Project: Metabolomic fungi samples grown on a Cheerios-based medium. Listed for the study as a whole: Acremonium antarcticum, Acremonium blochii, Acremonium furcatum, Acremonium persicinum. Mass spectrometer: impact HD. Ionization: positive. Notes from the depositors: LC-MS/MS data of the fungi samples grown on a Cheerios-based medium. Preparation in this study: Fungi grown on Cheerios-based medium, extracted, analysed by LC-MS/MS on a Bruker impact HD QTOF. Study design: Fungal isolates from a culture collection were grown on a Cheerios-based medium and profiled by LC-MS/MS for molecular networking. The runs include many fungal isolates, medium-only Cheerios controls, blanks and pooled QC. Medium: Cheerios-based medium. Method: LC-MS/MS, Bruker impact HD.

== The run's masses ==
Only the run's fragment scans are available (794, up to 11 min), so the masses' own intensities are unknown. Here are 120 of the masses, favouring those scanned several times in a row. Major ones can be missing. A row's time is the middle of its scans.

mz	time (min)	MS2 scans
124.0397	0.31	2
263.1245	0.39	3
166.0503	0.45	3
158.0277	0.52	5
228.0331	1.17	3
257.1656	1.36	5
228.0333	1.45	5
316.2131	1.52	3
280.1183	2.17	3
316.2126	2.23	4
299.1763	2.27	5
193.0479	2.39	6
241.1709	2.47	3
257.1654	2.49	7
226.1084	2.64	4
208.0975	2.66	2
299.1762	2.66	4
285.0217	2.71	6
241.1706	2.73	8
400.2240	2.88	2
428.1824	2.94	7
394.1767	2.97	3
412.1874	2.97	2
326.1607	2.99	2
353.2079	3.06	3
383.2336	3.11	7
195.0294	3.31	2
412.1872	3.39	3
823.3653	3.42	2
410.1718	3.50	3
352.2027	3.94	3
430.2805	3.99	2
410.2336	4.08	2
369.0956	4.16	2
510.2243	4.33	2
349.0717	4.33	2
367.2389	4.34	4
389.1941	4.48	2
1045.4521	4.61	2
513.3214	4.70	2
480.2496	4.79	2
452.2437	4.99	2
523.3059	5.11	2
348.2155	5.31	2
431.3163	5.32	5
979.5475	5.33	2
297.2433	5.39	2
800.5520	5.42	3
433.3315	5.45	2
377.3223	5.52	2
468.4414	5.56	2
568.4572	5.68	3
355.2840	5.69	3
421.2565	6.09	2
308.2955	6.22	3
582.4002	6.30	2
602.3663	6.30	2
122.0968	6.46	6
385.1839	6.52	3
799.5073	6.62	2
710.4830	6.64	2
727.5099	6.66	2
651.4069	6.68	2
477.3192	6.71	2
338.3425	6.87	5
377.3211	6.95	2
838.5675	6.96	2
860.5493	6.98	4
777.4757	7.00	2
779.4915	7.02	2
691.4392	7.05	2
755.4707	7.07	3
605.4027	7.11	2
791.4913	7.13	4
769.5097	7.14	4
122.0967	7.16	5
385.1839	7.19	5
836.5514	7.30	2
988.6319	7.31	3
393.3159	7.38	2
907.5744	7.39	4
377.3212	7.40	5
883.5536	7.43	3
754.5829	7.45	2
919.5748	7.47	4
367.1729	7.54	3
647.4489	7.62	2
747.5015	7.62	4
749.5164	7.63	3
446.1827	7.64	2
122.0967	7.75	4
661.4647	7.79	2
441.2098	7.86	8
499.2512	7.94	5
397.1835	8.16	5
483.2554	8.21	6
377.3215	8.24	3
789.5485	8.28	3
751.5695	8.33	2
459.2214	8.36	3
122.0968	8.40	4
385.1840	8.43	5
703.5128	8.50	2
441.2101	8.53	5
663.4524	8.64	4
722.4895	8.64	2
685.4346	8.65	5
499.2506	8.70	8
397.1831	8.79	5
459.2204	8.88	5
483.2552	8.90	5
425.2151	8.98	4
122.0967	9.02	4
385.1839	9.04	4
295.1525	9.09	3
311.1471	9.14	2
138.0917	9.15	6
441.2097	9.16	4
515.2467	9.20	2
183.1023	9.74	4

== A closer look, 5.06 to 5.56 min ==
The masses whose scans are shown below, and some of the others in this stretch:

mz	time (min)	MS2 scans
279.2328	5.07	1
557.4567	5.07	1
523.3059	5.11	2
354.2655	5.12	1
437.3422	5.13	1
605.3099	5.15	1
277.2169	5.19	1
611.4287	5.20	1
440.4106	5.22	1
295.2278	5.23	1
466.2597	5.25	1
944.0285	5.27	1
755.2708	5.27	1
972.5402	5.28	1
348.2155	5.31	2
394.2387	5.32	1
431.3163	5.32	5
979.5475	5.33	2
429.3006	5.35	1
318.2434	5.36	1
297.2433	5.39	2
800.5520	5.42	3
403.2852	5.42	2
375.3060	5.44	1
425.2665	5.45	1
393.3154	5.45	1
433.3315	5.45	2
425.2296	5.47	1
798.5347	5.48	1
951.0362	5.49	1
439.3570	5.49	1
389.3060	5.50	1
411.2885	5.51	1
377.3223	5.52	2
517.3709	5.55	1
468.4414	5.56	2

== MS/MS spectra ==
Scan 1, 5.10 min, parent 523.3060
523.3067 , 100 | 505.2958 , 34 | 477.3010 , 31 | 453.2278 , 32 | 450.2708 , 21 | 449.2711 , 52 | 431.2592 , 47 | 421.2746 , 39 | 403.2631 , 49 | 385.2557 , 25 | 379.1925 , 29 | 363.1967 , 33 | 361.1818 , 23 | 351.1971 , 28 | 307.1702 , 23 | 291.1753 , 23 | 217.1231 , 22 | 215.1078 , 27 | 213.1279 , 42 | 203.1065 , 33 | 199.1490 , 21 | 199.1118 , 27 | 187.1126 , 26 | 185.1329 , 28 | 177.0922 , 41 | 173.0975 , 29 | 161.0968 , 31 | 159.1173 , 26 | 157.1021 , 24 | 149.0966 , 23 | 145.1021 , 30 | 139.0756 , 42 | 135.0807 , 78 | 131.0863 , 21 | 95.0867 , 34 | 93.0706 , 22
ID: The ion is C32H43O6+. Confidence 0.98.
Peaks: 523.3067 = precursor | 505.2958 = C32H41O5+ loss of H2O | 477.3010 = C31H41O4+ loss of CH2O2 | 453.2278 = C27H33O6+ loss of C5H10 | 449.2711 = C29H37O4+ loss of C3H6O2 | 431.2592 = C29H35O3+ loss of C3H8O3 | 421.2746 = C28H37O3+ | 403.2631 = C28H35O2+ | 385.2557 = C28H33O+ | 379.1925 = C24H27O4+ | 363.1967 = C24H27O3+ | 361.1818 = C24H25O3+ | 351.1971 = C23H27O3+ | 307.1702 = C21H23O2+ | 291.1753 = C21H23O+ | 217.1231 = C14H17O2+ | 215.1078 = C14H15O2+ | 213.1279 = C15H17O+ | 203.1065 = C13H15O2+ | 199.1490 = C15H19+ | 199.1118 = C14H15O+ | 187.1126 = C13H15O+ | 185.1329 = C14H17+ | 177.0922 = C11H13O2+ | 173.0975 = C12H13O+ | 161.0968 = C11H13O+ | 159.1173 = C12H15+ | 157.1021 = C12H13+ | 149.0966 = C10H13O+ | 145.1021 = C11H13+ | 139.0756 = C8H11O2+ | 135.0807 = C9H11O+ | 131.0863 = C10H11+ | 95.0867 = C7H11+ | 93.0706 = C7H9+

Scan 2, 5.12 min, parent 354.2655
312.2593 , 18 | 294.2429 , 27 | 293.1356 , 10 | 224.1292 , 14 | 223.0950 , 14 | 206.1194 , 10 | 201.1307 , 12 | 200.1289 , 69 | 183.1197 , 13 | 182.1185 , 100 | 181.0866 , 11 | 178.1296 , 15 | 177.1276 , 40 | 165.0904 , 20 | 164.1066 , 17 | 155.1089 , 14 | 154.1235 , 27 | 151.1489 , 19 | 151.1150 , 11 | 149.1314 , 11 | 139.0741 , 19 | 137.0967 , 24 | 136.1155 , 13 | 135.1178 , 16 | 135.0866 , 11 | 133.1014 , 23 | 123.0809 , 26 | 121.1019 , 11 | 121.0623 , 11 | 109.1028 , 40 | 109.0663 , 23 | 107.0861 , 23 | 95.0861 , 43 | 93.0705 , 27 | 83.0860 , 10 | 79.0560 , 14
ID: The ion is C20H36NO4+. Confidence 0.96.
Peaks: 294.2429 = C18H32NO2+ loss of C2H4O2 | 224.1292 = C12H18NO3+ | 200.1289 = C10H18NO3+ | 182.1185 = C10H16NO2+ | 181.0866 = C10H13O3+ | 177.1276 = C12H17O+ | 164.1066 = C10H14NO+ | 154.1235 = C9H16NO+ | 151.1489 = C11H19+ | 137.0967 = C9H13O+ | 135.1178 = C10H15+ | 133.1014 = C10H13+ | 121.1019 = C9H13+ | 107.0861 = C8H11+ | 95.0861 = C7H11+ | 93.0705 = C7H9+ | 83.0860 = C6H11+

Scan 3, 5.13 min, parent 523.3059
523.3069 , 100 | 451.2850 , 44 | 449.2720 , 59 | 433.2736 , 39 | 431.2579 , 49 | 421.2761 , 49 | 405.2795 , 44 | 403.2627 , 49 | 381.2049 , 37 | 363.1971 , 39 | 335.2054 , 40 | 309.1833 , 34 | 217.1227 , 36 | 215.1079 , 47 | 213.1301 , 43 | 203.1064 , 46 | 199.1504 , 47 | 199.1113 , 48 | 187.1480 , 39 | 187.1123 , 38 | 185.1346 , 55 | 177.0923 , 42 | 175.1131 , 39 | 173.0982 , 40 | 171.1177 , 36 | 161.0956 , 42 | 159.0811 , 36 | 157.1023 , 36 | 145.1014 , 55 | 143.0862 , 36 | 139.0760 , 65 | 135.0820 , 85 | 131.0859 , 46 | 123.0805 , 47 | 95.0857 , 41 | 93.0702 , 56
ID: The ion is C32H43O6+. Confidence 0.98.
Peaks: 523.3069 = precursor | 451.2850 = C29H39O4+ loss of C3H4O2 | 449.2720 = C29H37O4+ loss of C3H6O2 | 433.2736 = C29H37O3+ loss of C3H6O3 | 431.2579 = C29H35O3+ loss of C3H8O3 | 421.2761 = C28H37O3+ | 405.2795 = C28H37O2+ | 403.2627 = C28H35O2+ | 363.1971 = C24H27O3+ | 217.1227 = C14H17O2+ | 215.1079 = C14H15O2+ | 187.1480 = C14H19+ | 187.1123 = C13H15O+ | 177.0923 = C11H13O2+ | 175.1131 = C12H15O+ | 171.1177 = C13H15+ | 159.0811 = C11H11O+ | 157.1023 = C12H13+ | 145.1014 = C11H13+ | 143.0862 = C11H11+ | 139.0760 = C8H11O2+ | 131.0859 = C10H11+ | 95.0857 = C7H11+ | 93.0702 = C7H9+

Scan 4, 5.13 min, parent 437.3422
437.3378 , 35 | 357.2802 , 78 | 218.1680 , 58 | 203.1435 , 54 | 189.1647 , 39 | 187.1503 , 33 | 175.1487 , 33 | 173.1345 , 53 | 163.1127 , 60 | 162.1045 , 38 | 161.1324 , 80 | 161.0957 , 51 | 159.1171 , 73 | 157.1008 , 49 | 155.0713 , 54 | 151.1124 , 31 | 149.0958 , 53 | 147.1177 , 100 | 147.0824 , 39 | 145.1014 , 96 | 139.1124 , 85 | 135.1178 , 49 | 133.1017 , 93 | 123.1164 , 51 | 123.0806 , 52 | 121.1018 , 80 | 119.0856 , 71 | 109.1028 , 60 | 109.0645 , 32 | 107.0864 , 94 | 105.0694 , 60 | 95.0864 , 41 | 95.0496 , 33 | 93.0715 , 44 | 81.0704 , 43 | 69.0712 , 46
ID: The ion is C30H45O2+. Confidence 0.94.
Peaks: 437.3378 = precursor | 357.2802 = C24H37O2+ loss of C6H8 | 218.1680 = C15H22O+• | 203.1435 = C14H19O+ | 189.1647 = C14H21+ | 175.1487 = C13H19+ | 163.1127 = C11H15O+ | 162.1045 = C11H14O+• | 161.1324 = C12H17+ | 161.0957 = C11H13O+ | 159.1171 = C12H15+ | 157.1008 = C12H13+ | 151.1124 = C10H15O+ | 149.0958 = C10H13O+ | 147.1177 = C11H15+ | 145.1014 = C11H13+ | 139.1124 = C9H15O+ | 135.1178 = C10H15+ | 133.1017 = C10H13+ | 123.1164 = C9H15+ | 121.1018 = C9H13+ | 119.0856 = C9H11+ | 109.0645 = C7H9O+ | 107.0864 = C8H11+ | 105.0694 = C8H9+ | 95.0864 = C7H11+ | 95.0496 = C6H7O+ | 81.0704 = C6H9+

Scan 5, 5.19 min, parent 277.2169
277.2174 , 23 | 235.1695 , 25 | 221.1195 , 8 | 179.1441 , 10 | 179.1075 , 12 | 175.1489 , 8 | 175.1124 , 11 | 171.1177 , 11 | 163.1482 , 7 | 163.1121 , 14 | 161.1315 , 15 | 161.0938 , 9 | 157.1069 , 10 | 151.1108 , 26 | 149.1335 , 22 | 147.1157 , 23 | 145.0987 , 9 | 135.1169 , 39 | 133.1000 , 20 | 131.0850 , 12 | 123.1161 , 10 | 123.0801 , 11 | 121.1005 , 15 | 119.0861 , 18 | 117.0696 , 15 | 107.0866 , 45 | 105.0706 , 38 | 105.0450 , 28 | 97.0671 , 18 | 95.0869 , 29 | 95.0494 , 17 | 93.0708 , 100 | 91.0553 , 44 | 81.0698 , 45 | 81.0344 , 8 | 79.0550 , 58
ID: The ion is C18H29O2+. Confidence 1.00.
Peaks: 277.2174 = precursor | 235.1695 = C15H23O2+ loss of C3H6 | 179.1441 = C12H19O+ loss of C6H10O | 179.1075 = C11H15O2+ loss of C7H14 | 175.1489 = C13H19+ | 175.1124 = C12H15O+ | 163.1482 = C12H19+ | 163.1121 = C11H15O+ | 149.1335 = C11H17+ | 135.1169 = C10H15+ | 131.0850 = C10H11+ | 119.0861 = C9H11+ | 117.0696 = C9H9+ | 107.0866 = C8H11+ | 105.0706 = C8H9+ | 95.0494 = C6H7O+ | 93.0708 = C7H9+ | 91.0553 = C7H7+ | 81.0698 = C6H9+ | 81.0344 = C5H5O+ | 79.0550 = C6H7+

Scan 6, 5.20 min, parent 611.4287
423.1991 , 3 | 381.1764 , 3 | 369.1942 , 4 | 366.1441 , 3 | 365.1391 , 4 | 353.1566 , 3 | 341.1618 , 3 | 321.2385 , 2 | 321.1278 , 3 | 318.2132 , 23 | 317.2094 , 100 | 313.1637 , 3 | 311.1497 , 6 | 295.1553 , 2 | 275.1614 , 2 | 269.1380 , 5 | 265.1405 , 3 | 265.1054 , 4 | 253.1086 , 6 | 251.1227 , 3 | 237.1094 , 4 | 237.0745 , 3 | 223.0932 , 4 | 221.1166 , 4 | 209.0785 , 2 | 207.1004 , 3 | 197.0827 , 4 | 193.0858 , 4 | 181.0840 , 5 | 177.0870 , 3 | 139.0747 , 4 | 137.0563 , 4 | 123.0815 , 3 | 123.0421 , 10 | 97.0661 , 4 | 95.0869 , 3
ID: Tentatively the lipid FA 18:3;O (C18H30O3, [2M+Na]+). Another ion of the same compound would help confirm this. Confidence 0.65.
Peaks: 317.2094 = C18H30NaO3+ | 311.1497 = C16H23O6+ | 269.1380 = C12H22NaO5+ | 253.1086 = C13H17O5+ | 237.1094 = C11H18NaO4+ | 221.1166 = C11H18NaO3+ | 193.0858 = C11H13O3+ | 181.0840 = C8H14NaO3+ | 123.0421 = C5H8NaO2+

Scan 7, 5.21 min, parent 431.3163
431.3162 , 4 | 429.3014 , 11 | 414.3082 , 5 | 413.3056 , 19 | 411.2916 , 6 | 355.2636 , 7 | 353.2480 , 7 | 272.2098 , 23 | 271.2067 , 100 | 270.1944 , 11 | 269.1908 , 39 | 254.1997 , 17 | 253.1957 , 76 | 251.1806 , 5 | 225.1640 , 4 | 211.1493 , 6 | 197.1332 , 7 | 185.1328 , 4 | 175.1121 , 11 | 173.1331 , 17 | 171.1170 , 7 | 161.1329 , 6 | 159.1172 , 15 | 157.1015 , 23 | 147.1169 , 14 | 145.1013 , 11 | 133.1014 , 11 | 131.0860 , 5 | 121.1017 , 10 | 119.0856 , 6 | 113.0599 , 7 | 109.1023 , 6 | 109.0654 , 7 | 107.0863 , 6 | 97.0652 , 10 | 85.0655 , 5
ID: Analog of diosgenin (CC1CCC2(OC1)OC1CC3C4CC=C5CC(O)CCC5(C)C4CCC3(C)C1C2C); mass difference +15.9949, +O. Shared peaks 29, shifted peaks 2. Likely C27H42O4, observed as [M+H]+. Reads as an extra oxygen (hydroxylated or oxidized form). The scaffold is a hypothesis.
Peaks: 431.3162 = precursor | 271.2067 = C19H27O+ | 269.1908 = C19H25O+ | 253.1957 = C19H25+ | 225.1640 = C17H21+ | 211.1493 = C16H19+ | 197.1332 = C15H17+ | 185.1328 = C14H17+ | 175.1121 = C12H15O+ | 173.1331 = C13H17+ | 171.1170 = C13H15+ | 161.1329 = C12H17+ | 159.1172 = C12H15+ | 157.1015 = C12H13+ | 147.1169 = C11H15+ | 145.1013 = C11H13+ | 133.1014 = C10H13+ | 131.0860 = C10H11+ | 121.1017 = C9H13+ | 119.0856 = C9H11+ | 109.1023 = C8H13+ | 109.0654 = C7H9O+ | 107.0863 = C8H11+ | 97.0652 = C6H9O+

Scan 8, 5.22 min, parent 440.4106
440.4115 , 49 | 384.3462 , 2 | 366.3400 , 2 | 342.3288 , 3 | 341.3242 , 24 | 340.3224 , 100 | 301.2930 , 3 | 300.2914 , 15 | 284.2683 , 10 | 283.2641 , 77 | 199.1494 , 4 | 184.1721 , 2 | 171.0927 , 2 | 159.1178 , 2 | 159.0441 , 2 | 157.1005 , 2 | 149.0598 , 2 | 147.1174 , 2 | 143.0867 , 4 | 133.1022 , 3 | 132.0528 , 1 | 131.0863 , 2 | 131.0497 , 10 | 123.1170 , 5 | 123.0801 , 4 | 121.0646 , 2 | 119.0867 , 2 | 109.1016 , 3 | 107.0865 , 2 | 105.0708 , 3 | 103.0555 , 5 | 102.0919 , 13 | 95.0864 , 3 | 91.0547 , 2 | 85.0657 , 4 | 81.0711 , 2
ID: Ion C27H54NO3+, likely [M+H]+ of C27H53NO3; structure open. Confidence 0.91.
Peaks: 440.4115 = precursor | 340.3224 = C21H42NO2+ | 300.2914 = C18H38NO2+ | 283.2641 = C18H35O2+ | 123.1170 = C9H15+ | 103.0555 = C8H7+ | 102.0919 = C5H12NO+
Candidates for C27H53NO3 [M+H]+, with the chance of each: CCCCCCCCCCCCCCCC(=O)OCCN1C(C)(C)CC(O)CC1(C)C (in silico), p=0.20 | none of these, p=0.80

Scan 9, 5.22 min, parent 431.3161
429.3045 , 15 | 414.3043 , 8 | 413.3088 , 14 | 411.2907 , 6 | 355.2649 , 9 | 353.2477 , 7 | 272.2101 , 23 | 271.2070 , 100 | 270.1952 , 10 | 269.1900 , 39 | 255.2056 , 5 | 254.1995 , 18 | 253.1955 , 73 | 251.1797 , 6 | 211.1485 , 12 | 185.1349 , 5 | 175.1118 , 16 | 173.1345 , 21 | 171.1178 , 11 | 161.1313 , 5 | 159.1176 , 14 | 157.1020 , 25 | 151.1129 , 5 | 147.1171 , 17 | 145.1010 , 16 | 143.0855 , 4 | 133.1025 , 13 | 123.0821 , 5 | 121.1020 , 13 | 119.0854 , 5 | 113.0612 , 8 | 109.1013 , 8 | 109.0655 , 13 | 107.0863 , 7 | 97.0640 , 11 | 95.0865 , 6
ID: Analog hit: diosgenin | CC1CCC2(OC1)OC1CC3C4CC=C5CC(O)CCC5(C)C4CCC3(C)C1C2C | [M+H]+ | delta +15.9949 | +O. (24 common, 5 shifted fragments) That gives C27H42O4 ([M+H]+). Treat the relationship as a lead only.
Peaks: 271.2070 = C19H27O+ | 269.1900 = C19H25O+ | 253.1955 = C19H25+ | 211.1485 = C16H19+ | 175.1118 = C12H15O+ | 171.1178 = C13H15+ | 159.1176 = C12H15+ | 157.1020 = C12H13+ | 151.1129 = C10H15O+ | 147.1171 = C11H15+ | 145.1010 = C11H13+ | 143.0855 = C11H11+ | 133.1025 = C10H13+ | 121.1020 = C9H13+ | 119.0854 = C9H11+ | 109.1013 = C8H13+ | 109.0655 = C7H9O+ | 107.0863 = C8H11+ | 95.0865 = C7H11+

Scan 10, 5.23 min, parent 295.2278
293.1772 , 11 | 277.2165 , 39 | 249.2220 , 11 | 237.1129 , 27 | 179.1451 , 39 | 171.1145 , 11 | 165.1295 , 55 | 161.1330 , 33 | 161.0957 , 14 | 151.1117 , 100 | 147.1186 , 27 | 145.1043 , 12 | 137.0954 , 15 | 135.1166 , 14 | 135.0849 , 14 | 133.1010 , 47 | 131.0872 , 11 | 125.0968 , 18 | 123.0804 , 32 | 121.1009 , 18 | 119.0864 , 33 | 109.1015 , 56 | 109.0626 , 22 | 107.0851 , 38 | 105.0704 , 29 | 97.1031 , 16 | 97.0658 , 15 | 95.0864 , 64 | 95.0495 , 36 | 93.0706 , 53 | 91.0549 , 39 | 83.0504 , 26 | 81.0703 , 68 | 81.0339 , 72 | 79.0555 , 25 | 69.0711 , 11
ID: Elutes with scan 6, and the two masses fit one molecule, C18H30O3, as [2M+Na]+ there and [M+H]+ here. Tentatively the lipid FA 18:3;O (C18H30O3, [M+H]+). Confidence 0.70.
Peaks: 277.2165 = C18H29O2+ loss of H2O | 249.2220 = C17H29O+ loss of CH2O2 | 161.1330 = C12H17+ | 161.0957 = C11H13O+ | 151.1117 = C10H15O+ | 135.1166 = C10H15+ | 133.1010 = C10H13+ | 125.0968 = C8H13O+ | 121.1009 = C9H13+ | 119.0864 = C9H11+ | 109.1015 = C8H13+ | 107.0851 = C8H11+ | 105.0704 = C8H9+ | 97.0658 = C6H9O+ | 95.0864 = C7H11+ | 95.0495 = C6H7O+ | 93.0706 = C7H9+ | 91.0549 = C7H7+ | 81.0703 = C6H9+ | 81.0339 = C5H5O+ | 69.0711 = C5H9+

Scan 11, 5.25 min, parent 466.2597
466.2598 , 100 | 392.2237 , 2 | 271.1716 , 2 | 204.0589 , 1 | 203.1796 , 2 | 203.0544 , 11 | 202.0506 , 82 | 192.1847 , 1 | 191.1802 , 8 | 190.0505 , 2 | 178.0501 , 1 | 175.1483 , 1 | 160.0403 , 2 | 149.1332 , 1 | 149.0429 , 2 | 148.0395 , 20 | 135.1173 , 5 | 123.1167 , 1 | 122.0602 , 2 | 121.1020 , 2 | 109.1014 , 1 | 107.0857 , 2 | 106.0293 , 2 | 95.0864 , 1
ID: The ion is C28H36NO5+. Confidence 1.00.
Peaks: 466.2598 = precursor | 202.0506 = C11H8NO3+ | 191.1802 = C14H23+ | 148.0395 = C8H6NO2+ | 135.1173 = C10H15+

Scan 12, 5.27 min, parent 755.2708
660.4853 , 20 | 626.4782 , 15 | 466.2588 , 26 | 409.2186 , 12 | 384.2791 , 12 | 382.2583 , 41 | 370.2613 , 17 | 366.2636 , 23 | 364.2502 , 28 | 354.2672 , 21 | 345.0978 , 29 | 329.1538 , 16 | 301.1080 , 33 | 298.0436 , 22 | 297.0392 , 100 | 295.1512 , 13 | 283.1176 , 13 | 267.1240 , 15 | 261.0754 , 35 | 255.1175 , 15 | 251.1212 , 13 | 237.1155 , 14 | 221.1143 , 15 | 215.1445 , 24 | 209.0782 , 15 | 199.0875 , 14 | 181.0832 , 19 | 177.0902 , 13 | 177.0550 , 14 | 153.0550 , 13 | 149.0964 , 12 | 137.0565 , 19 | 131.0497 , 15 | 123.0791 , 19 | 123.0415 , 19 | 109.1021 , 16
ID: Ranked ion formulas (unconfirmed): C28H48N2NaO20+ 0.53. The first would be C28H48N2O20 as [M+Na]+. Assuming C28H48N2NaO20+: fragments: 370.2613 C20H36NO5+, 364.2502 C21H34NO4+, 345.0978 C18H17O7+, 301.1080 C17H17O5+, 295.1512 C11H23N2O7+, 283.1176 C14H19O6+, 267.1240 C14H19O5+, 255.1175 C20H15+, 221.1143 C8H17N2O5+, 215.1445 C15H19O+, 199.0875 C12H11N2O+, 177.0902 C9H14NaO2+, 177.0550 C10H9O3+, 153.0550 C8H9O3+, 149.0964 C10H13O+, 137.0565 C3H9N2O4+, 131.0497 C9H7O+, 123.0415 C5H8NaO2+, 109.1021 C8H13+.

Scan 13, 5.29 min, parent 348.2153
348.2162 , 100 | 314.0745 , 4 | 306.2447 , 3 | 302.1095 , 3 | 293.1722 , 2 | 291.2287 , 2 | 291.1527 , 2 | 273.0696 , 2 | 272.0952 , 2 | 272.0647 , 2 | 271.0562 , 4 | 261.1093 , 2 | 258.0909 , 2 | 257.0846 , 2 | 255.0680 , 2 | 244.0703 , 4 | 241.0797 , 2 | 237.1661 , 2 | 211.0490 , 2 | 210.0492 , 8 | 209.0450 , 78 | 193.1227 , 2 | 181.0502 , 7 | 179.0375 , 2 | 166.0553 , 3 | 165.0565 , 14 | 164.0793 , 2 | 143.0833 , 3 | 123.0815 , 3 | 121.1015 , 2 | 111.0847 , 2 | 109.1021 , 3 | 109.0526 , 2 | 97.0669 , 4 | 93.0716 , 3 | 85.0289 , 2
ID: The ion is C18H31NNaO4+. Another ion of the same compound would help confirm this.

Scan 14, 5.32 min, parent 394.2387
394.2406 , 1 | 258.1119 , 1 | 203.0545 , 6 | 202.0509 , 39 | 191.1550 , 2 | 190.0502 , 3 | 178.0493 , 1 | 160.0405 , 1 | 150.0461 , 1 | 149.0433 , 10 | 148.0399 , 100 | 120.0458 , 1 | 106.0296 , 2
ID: Best ion formula, uncertain: C25H32NO3+. Confidence 0.75.
Peaks: 394.2406 = precursor | 202.0509 = C11H8NO3+ | 148.0399 = C8H6NO2+

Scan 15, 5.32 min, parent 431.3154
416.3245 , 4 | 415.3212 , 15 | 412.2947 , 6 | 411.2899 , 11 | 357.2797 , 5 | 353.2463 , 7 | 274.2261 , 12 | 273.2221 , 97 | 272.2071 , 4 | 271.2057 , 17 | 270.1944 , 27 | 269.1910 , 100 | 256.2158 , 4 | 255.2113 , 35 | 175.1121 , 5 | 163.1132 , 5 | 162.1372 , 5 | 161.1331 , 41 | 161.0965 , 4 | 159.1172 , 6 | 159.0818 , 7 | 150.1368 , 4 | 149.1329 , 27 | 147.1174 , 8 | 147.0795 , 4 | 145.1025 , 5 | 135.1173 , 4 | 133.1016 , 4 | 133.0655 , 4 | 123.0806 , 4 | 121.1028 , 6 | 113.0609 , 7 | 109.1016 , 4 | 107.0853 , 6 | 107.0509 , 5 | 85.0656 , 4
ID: Ion C27H43O4+, likely [M+H]+ of C27H42O4; structure open. Confidence 0.76.
Peaks: 357.2797 = C24H37O2+ loss of C3H6O2 | 273.2221 = C19H29O+ | 271.2057 = C19H27O+ | 269.1910 = C19H25O+ | 255.2113 = C19H27+ | 175.1121 = C12H15O+ | 163.1132 = C11H15O+ | 161.1331 = C12H17+ | 159.1172 = C12H15+ | 159.0818 = C11H11O+ | 149.1329 = C11H17+ | 147.1174 = C11H15+ | 145.1025 = C11H13+ | 133.0655 = C9H9O+ | 113.0609 = C6H9O2+ | 107.0853 = C8H11+

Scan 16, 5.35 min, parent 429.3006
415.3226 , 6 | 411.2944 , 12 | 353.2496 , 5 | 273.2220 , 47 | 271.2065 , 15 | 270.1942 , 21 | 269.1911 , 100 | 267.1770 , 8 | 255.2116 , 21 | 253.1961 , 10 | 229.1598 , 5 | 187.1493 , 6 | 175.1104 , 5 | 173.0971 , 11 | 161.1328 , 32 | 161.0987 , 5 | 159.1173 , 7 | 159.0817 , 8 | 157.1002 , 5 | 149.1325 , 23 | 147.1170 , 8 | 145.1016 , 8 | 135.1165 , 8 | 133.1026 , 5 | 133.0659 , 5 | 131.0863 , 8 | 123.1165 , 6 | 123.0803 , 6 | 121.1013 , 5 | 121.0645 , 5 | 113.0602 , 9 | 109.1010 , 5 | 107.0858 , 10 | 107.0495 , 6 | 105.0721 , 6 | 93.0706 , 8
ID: The ion is C27H41O4+. Confidence 0.99.
Peaks: 353.2496 = C24H33O2+ loss of C3H8O2 | 273.2220 = C19H29O+ | 271.2065 = C19H27O+ | 269.1911 = C19H25O+ | 255.2116 = C19H27+ | 253.1961 = C19H25+ | 229.1598 = C16H21O+ | 187.1493 = C14H19+ | 173.0971 = C12H13O+ | 161.1328 = C12H17+ | 159.1173 = C12H15+ | 159.0817 = C11H11O+ | 149.1325 = C11H17+ | 147.1170 = C11H15+ | 145.1016 = C11H13+ | 135.1165 = C10H15+ | 133.1026 = C10H13+ | 133.0659 = C9H9O+ | 131.0863 = C10H11+ | 123.1165 = C9H15+ | 121.1013 = C9H13+ | 121.0645 = C8H9O+ | 113.0602 = C6H9O2+ | 109.1010 = C8H13+ | 107.0858 = C8H11+ | 107.0495 = C7H7O+ | 93.0706 = C7H9+

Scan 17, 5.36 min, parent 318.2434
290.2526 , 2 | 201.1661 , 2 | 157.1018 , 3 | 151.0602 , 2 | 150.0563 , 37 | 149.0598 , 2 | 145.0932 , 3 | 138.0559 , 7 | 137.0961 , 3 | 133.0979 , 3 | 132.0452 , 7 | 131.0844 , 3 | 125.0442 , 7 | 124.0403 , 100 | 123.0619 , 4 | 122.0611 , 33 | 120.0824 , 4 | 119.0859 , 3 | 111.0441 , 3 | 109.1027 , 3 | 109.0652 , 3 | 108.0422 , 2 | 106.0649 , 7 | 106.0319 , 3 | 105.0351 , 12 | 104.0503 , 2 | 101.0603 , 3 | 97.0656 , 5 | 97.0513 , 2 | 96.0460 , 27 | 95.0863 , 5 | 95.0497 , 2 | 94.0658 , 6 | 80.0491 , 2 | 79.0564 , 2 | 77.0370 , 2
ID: Ion C20H32NO2+, likely [M+H]+ of C20H31NO2; structure open. Confidence 0.76.
Peaks: 150.0563 = C8H8NO2+ | 138.0559 = C7H8NO2+ | 132.0452 = C8H6NO+ | 124.0403 = C6H6NO2+ | 122.0611 = C7H8NO+ | 106.0649 = C7H8N+ | 97.0656 = C6H9O+ | 95.0863 = C7H11+ | 94.0658 = C6H8N+

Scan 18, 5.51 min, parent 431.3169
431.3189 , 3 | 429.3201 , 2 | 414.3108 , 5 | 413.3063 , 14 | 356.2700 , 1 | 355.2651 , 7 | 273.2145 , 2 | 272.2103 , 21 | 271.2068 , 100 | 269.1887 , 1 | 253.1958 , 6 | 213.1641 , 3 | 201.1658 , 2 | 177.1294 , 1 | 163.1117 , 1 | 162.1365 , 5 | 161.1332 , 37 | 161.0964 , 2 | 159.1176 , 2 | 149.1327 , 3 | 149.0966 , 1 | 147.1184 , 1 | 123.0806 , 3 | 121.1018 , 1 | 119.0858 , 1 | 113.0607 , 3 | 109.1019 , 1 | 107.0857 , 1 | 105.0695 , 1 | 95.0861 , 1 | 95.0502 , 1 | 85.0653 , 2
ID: The ion is C27H43O4+. Confidence 0.99. Likely class: Steroids and steroid derivatives.
Peaks: 431.3189 = precursor | 413.3063 = C27H41O3+ loss of H2O | 355.2651 = C24H35O2+ loss of C3H8O2 | 271.2068 = C19H27O+ | 253.1958 = C19H25+ | 161.1332 = C12H17+

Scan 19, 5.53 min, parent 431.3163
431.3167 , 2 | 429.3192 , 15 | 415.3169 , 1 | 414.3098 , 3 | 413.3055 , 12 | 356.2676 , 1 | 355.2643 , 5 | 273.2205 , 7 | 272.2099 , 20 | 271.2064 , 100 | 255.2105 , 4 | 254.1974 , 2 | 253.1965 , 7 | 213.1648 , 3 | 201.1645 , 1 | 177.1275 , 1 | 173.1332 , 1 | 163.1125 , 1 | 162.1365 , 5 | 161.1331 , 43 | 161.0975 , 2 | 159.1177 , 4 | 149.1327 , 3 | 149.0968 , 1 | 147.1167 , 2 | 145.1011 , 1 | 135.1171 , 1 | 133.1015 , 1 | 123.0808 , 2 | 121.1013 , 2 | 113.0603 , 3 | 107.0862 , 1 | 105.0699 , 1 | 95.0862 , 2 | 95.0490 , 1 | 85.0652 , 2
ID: The ion is C27H43O4+. Confidence 0.99. Likely class: Steroids and steroid derivatives.
Peaks: 431.3167 = precursor | 413.3055 = C27H41O3+ loss of H2O | 355.2643 = C24H35O2+ loss of C3H8O2 | 271.2064 = C19H27O+ | 253.1965 = C19H25+ | 161.1331 = C12H17+

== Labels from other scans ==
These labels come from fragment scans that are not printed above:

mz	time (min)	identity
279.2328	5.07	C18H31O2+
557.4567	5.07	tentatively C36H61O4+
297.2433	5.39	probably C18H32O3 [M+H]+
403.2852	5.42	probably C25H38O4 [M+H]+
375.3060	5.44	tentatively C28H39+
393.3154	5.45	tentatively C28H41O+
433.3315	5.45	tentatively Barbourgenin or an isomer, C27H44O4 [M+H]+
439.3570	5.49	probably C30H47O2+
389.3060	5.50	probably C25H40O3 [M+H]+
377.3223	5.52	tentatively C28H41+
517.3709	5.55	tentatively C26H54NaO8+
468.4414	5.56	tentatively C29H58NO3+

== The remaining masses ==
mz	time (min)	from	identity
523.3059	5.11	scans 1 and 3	C32H43O6+
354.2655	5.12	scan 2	C20H36NO4+
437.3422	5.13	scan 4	C30H45O2+
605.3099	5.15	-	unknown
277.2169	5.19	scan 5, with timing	probably [M+H-H2O]+ of the molecule that gives 295.2278 (tentatively FA 18:3;O)
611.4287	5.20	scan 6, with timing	probably [2M+Na]+ of the molecule that gives 295.2278 (tentatively FA 18:3;O)
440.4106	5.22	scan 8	probably C27H53NO3 [M+H]+
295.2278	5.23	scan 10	tentatively FA 18:3;O, C18H30O3 [M+H]+
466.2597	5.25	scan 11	C28H36NO5+
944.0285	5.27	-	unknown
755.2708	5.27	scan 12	unknown
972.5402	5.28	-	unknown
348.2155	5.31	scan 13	probably C18H31NNaO4+
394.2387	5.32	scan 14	tentatively C25H32NO3+
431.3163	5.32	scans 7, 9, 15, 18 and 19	probably C27H42O4 [M+H]+
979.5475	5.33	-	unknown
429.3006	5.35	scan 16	C27H41O4+
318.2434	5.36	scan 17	probably C20H31NO2 [M+H]+
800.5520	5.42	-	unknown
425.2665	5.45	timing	probably [M+Na]+ of the molecule that gives 403.2852 (C25H38O4)
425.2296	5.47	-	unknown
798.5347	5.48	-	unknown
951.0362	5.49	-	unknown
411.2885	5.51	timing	probably [M+Na]+ of the molecule that gives 389.3060 (C25H40O3)

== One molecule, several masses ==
- At 5.23 min, 3 masses probably come from one molecule, tentatively FA 18:3;O (C18H30O3): 295.2278 [M+H]+, 277.2169 [M+H-H2O]+ and 611.4287 [2M+Na]+.
- At 5.42 min, 2 masses probably come from one molecule, C25H38O4: 403.2852 [M+H]+ and 425.2665 [M+Na]+.
- At 5.50 min, 2 masses probably come from one molecule, C25H40O3: 389.3060 [M+H]+ and 411.2885 [M+Na]+.